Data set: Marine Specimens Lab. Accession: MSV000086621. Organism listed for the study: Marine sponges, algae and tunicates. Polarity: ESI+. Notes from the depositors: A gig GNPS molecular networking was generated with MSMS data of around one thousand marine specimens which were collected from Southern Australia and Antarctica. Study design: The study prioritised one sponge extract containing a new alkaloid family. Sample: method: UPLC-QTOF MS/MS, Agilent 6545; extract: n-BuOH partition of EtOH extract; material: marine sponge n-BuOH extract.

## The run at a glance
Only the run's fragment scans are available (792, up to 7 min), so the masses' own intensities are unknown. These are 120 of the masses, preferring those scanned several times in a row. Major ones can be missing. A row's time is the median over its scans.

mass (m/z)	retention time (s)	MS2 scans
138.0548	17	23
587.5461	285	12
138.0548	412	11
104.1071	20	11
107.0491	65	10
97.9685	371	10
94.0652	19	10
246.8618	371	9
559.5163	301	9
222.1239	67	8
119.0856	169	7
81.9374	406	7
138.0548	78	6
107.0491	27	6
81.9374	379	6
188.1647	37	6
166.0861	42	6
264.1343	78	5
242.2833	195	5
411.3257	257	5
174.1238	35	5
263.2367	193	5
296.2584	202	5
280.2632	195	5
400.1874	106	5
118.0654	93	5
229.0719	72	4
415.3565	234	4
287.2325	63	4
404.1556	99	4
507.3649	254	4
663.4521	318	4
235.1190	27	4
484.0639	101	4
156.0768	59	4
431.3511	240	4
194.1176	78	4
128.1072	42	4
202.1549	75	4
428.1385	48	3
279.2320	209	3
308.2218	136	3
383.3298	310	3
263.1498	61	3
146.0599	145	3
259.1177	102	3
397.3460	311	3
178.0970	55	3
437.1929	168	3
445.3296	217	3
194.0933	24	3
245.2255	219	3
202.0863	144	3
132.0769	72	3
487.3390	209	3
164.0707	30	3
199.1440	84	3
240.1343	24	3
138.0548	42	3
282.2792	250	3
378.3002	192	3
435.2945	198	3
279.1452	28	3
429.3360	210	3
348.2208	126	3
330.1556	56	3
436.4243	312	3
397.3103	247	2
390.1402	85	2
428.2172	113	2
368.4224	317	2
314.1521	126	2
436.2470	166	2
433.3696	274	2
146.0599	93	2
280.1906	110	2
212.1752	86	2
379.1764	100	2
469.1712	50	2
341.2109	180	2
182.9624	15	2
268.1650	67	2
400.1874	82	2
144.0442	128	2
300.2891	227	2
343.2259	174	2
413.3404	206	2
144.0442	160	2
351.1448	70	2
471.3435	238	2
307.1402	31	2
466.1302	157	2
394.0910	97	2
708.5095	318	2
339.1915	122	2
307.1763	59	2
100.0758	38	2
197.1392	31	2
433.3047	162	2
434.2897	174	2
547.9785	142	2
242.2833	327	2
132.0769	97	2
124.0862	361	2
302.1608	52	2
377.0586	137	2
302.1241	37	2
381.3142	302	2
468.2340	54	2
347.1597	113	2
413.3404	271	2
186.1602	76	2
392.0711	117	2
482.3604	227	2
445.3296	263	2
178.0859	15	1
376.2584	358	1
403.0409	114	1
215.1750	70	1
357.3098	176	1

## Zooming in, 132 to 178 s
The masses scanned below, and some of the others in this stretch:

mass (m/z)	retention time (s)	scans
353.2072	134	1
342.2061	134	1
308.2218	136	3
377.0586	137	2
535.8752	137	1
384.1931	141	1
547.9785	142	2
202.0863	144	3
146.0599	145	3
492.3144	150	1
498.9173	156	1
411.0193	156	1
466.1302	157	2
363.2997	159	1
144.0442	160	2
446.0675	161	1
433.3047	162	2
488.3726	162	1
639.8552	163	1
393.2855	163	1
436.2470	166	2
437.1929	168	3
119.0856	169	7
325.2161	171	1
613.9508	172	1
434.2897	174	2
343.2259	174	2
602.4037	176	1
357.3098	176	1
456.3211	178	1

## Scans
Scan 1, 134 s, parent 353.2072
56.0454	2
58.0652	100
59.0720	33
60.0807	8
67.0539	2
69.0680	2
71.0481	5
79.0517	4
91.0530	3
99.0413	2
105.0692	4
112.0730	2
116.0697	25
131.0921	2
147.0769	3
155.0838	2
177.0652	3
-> Low-mass fragments fit 116.0697 C5H10NO2+, 60.0807 C3H10N+, 58.0652 C3H8N+. No confident formula. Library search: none.

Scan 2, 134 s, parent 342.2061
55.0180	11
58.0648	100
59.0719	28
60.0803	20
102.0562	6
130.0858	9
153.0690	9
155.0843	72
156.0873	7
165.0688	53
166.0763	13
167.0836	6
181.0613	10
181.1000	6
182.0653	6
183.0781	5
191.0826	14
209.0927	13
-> Tentative composition C21H28NO3+. Estimated probability 0.80.
Peak assignments: 181.1000 = C14H13+; 165.0688 = C13H9+; 155.0843 = C12H11+; 153.0690 = C12H9+; 130.0858 = C6H12NO2+; 102.0562 = C4H8NO2+; 60.0803 = C3H10N+; 58.0648 = C3H8N+; 55.0180 = C3H3O+

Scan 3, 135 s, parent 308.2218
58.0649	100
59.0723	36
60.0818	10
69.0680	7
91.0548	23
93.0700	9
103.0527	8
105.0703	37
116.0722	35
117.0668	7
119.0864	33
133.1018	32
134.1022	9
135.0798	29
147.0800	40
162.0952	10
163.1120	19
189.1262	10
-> Tentative composition C18H30NO3+. Estimated probability 0.64.
Peak assignments: 189.1262 = C13H17O+; 163.1120 = C11H15O+; 147.0800 = C10H11O+; 135.0798 = C9H11O+; 133.1018 = C10H13+; 119.0864 = C9H11+; 105.0703 = C8H9+; 103.0527 = C8H7+; 93.0700 = C7H9+; 91.0548 = C7H7+; 60.0818 = C3H10N+; 58.0649 = C3H8N+

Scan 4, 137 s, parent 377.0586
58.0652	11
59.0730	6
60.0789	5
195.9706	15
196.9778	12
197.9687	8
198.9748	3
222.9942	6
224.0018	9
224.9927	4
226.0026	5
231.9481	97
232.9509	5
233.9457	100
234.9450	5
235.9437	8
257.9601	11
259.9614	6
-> Reads as inorganic or metal-containing ion. Estimated probability 0.80.

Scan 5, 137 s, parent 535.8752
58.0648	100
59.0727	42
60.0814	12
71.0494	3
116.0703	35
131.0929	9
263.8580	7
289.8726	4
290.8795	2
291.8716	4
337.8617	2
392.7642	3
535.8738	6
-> Low-mass fragments fit 116.0703 C5H10NO2+, 60.0814 C3H10N+, 58.0648 C3H8N+. No confident formula. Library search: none.

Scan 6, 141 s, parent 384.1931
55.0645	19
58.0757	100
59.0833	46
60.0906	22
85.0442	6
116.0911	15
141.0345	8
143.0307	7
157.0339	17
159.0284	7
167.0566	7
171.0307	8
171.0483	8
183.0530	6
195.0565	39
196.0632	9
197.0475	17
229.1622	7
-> Mass differences fit C12H20O10 to 60.0906. No confident formula. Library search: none.

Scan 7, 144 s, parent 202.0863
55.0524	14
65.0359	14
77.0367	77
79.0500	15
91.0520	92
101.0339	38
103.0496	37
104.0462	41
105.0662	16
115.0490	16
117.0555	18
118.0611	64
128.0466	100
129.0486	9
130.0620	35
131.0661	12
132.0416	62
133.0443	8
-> Tentative composition C12H12NO2+. The call may need more than this one scan. Some main peaks are unassigned, so the spectrum may be mixed.

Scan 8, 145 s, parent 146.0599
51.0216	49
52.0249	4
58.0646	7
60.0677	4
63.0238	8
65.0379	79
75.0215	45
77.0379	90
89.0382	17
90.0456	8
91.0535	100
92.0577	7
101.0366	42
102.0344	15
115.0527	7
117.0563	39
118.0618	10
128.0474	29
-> Composition C9H8NO+; not identified further. Estimated probability 1.00. Class: Quinolines and derivatives.
Peak assignments: 102.0344 = C7H4N+; 91.0535 = C7H7+; 89.0382 = C7H5+; 77.0379 = C6H5+; 65.0379 = C5H5+; 63.0238 = C5H3+; 51.0216 = C4H3+

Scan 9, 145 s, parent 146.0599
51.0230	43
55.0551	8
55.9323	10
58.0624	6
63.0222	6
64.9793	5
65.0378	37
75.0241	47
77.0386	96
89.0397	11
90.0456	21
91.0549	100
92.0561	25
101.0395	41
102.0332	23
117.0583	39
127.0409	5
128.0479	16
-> Composition C9H8NO+; not identified further. Estimated probability 1.00. Class: Quinolines and derivatives.
Peak assignments: 128.0479 = C9H6N+; 102.0332 = C7H4N+; 101.0395 = C8H5+; 91.0549 = C7H7+; 89.0397 = C7H5+; 77.0386 = C6H5+; 65.0378 = C5H5+; 63.0222 = C5H3+; 51.0230 = C4H3+

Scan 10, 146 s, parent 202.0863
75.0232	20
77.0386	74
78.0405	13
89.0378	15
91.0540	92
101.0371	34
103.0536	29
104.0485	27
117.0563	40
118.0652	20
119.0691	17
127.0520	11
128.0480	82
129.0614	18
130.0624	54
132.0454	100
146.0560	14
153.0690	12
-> Tentative composition C12H12NO2+. Estimated probability 0.81.
Peak assignments: 132.0454 = C8H6NO+; 128.0480 = C9H6N+; 118.0652 = C8H8N+; 104.0485 = C7H6N+; 103.0536 = C8H7+; 101.0371 = C8H5+; 91.0540 = C7H7+; 89.0378 = C7H5+; 77.0386 = C6H5+

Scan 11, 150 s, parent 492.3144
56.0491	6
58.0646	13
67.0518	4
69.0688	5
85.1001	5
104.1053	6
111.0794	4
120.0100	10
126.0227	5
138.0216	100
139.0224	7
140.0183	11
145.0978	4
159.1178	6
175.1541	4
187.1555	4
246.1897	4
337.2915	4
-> Low-mass fragments fit 58.0646 C3H8N+, 56.0491 C3H6N+. No confident formula. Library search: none.

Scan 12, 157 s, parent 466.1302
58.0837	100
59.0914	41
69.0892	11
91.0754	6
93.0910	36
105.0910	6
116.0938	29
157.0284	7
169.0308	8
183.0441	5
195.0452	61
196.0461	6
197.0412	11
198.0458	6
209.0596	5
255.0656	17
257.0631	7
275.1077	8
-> Low-mass fragments fit 105.0910 C5H13O2+, 91.0754 C4H11O2+. No confident formula. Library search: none.

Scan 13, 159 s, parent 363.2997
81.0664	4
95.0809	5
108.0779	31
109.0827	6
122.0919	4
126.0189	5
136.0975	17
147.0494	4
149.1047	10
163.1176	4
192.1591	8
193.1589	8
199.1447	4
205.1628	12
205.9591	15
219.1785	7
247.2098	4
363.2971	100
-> Low-mass fragments fit 126.0189 C5H4NO3+. No confident formula. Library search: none.

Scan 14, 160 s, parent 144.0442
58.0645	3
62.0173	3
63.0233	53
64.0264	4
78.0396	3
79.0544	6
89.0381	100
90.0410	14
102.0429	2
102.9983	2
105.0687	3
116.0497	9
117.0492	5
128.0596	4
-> Candidate ion formulas, none certain: C9H6NO+ 0.85. Assuming C9H6NO+: peaks explained: 116.0497 C8H6N+, 89.0381 C7H5+, 63.0233 C5H3+. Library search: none.

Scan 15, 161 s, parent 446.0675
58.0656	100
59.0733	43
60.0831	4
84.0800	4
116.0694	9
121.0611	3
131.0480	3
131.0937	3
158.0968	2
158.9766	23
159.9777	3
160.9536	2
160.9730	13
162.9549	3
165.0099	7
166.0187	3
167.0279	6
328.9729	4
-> Low-mass fragments fit 116.0694 C5H10NO2+, 58.0656 C3H8N+. No confident formula. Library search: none.

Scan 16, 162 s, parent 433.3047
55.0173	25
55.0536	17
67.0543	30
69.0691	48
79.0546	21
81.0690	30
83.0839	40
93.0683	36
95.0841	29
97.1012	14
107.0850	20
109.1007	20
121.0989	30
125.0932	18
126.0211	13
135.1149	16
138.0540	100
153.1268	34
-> Low-mass fragments fit 97.1012 C7H13+, 83.0839 C6H11+, 79.0546 C6H7+, 69.0691 C5H9+, 67.0543 C5H7+, 55.0536 C4H7+, 55.0173 C3H3O+. Candidate ion formulas, none certain: C25H41N2O4+ 0.43. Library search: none.

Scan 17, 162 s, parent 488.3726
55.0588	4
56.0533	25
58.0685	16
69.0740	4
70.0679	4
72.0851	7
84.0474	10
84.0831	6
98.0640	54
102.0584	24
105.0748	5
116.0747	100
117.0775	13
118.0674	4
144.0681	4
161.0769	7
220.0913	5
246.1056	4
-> Tentative composition C30H50NO4+. Some main peaks are unassigned, so the spectrum may be mixed.

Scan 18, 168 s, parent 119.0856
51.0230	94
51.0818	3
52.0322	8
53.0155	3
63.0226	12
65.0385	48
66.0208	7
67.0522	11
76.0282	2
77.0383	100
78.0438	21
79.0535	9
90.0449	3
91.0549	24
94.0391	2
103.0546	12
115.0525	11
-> Composition C9H11+; not identified further. Estimated probability 0.99.
Peak assignments: 103.0546 = C8H7+; 91.0549 = C7H7+; 79.0535 = C6H7+; 77.0383 = C6H5+; 65.0385 = C5H5+; 63.0226 = C5H3+; 51.0230 = C4H3+

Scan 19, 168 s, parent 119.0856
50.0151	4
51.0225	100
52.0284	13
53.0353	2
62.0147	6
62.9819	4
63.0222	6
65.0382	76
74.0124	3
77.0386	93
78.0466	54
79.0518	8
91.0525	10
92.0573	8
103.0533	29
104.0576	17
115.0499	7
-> Composition C9H11+; not identified further. Estimated probability 0.99.
Peak assignments: 103.0533 = C8H7+; 77.0386 = C6H5+; 65.0382 = C5H5+; 63.0222 = C5H3+; 51.0225 = C4H3+

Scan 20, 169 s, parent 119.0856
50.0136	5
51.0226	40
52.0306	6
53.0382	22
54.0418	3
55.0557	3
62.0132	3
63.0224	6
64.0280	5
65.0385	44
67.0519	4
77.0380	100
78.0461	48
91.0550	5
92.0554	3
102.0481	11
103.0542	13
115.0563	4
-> Composition C9H11+; not identified further. Estimated probability 0.99.
Peak assignments: 103.0542 = C8H7+; 91.0550 = C7H7+; 77.0380 = C6H5+; 65.0385 = C5H5+; 63.0224 = C5H3+; 53.0382 = C4H5+; 51.0226 = C4H3+

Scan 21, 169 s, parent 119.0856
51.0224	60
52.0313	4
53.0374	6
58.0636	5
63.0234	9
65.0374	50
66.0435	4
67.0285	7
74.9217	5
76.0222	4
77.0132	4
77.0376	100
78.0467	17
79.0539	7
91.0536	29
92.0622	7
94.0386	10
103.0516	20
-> Composition C9H11+; not identified further. Estimated probability 0.99.
Peak assignments: 91.0536 = C7H7+; 79.0539 = C6H7+; 77.0376 = C6H5+; 65.0374 = C5H5+; 63.0234 = C5H3+; 53.0374 = C4H5+; 51.0224 = C4H3+

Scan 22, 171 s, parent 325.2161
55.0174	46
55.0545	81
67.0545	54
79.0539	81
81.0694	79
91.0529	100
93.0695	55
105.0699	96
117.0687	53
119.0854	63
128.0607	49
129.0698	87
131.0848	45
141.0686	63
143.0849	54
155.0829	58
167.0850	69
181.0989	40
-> Composition C22H29O2+; not identified further. Estimated probability 0.99.
Peak assignments: 167.0850 = C13H11+; 143.0849 = C11H11+; 141.0686 = C11H9+; 131.0848 = C10H11+; 129.0698 = C10H9+; 119.0854 = C9H11+; 117.0687 = C9H9+; 105.0699 = C8H9+; 93.0695 = C7H9+; 91.0529 = C7H7+; 81.0694 = C6H9+; 79.0539 = C6H7+; 67.0545 = C5H7+; 55.0545 = C4H7+; 55.0174 = C3H3O+

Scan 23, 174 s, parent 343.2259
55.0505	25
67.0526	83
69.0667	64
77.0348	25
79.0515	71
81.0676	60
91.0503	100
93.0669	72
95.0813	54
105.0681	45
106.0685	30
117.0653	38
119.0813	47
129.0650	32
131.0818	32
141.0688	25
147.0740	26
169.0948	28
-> Composition C22H31O3+; not identified further. Some main peaks are unassigned, so the spectrum may be mixed.

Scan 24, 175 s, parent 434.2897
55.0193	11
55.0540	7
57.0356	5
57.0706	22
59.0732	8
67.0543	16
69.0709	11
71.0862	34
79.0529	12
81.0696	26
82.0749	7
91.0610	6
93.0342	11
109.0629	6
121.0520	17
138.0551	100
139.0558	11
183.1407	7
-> Low-mass fragments fit 71.0862 C5H11+, 69.0709 C5H9+, 67.0543 C5H7+, 57.0706 C4H9+, 55.0540 C4H7+, 55.0193 C3H3O+. No confident formula. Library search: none.

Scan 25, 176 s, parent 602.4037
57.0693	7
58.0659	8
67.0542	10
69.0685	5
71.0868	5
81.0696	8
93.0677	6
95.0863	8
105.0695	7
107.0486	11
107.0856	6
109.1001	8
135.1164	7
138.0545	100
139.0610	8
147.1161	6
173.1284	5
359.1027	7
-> Low-mass fragments fit 107.0856 C8H11+, 95.0863 C7H11+, 69.0685 C5H9+, 67.0542 C5H7+, 58.0659 C3H8N+, 57.0693 C4H9+. No confident formula. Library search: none.

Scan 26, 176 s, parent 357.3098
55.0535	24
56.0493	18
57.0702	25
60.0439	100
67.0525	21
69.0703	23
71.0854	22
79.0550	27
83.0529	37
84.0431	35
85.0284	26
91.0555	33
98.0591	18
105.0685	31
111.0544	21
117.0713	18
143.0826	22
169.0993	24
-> Low-mass fragments fit 85.0284 C4H5O2+, 79.0550 C6H7+, 71.0854 C5H11+, 69.0703 C5H9+, 60.0439 C2H6NO+, 57.0702 C4H9+, 56.0493 C3H6N+, 55.0535 C4H7+. No confident formula. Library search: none.

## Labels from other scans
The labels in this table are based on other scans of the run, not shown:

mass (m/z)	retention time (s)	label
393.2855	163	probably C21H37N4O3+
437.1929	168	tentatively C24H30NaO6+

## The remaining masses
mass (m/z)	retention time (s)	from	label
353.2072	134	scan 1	unassigned
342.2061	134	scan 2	tentatively C21H28NO3+
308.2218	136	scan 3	tentatively C18H30NO3+
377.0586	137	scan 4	probably an inorganic or metal-containing ion
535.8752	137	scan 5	unassigned
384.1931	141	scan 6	unassigned
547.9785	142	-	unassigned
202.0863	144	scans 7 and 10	tentatively C12H12NO2+ (the spectrum may be mixed)
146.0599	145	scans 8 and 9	C9H8NO+
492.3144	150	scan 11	unassigned
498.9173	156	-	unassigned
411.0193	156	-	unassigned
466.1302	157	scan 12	unassigned
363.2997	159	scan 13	unassigned
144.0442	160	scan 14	unassigned
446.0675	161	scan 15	unassigned
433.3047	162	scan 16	unassigned
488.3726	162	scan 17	tentatively C30H50NO4+ (the spectrum may be mixed)
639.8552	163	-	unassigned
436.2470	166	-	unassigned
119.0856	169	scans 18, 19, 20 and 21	C9H11+
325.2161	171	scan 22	C22H29O2+
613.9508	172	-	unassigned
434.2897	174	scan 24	unassigned
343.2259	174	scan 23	probably C22H31O3+ (the spectrum may be mixed)
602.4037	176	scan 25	unassigned
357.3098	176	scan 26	unassigned
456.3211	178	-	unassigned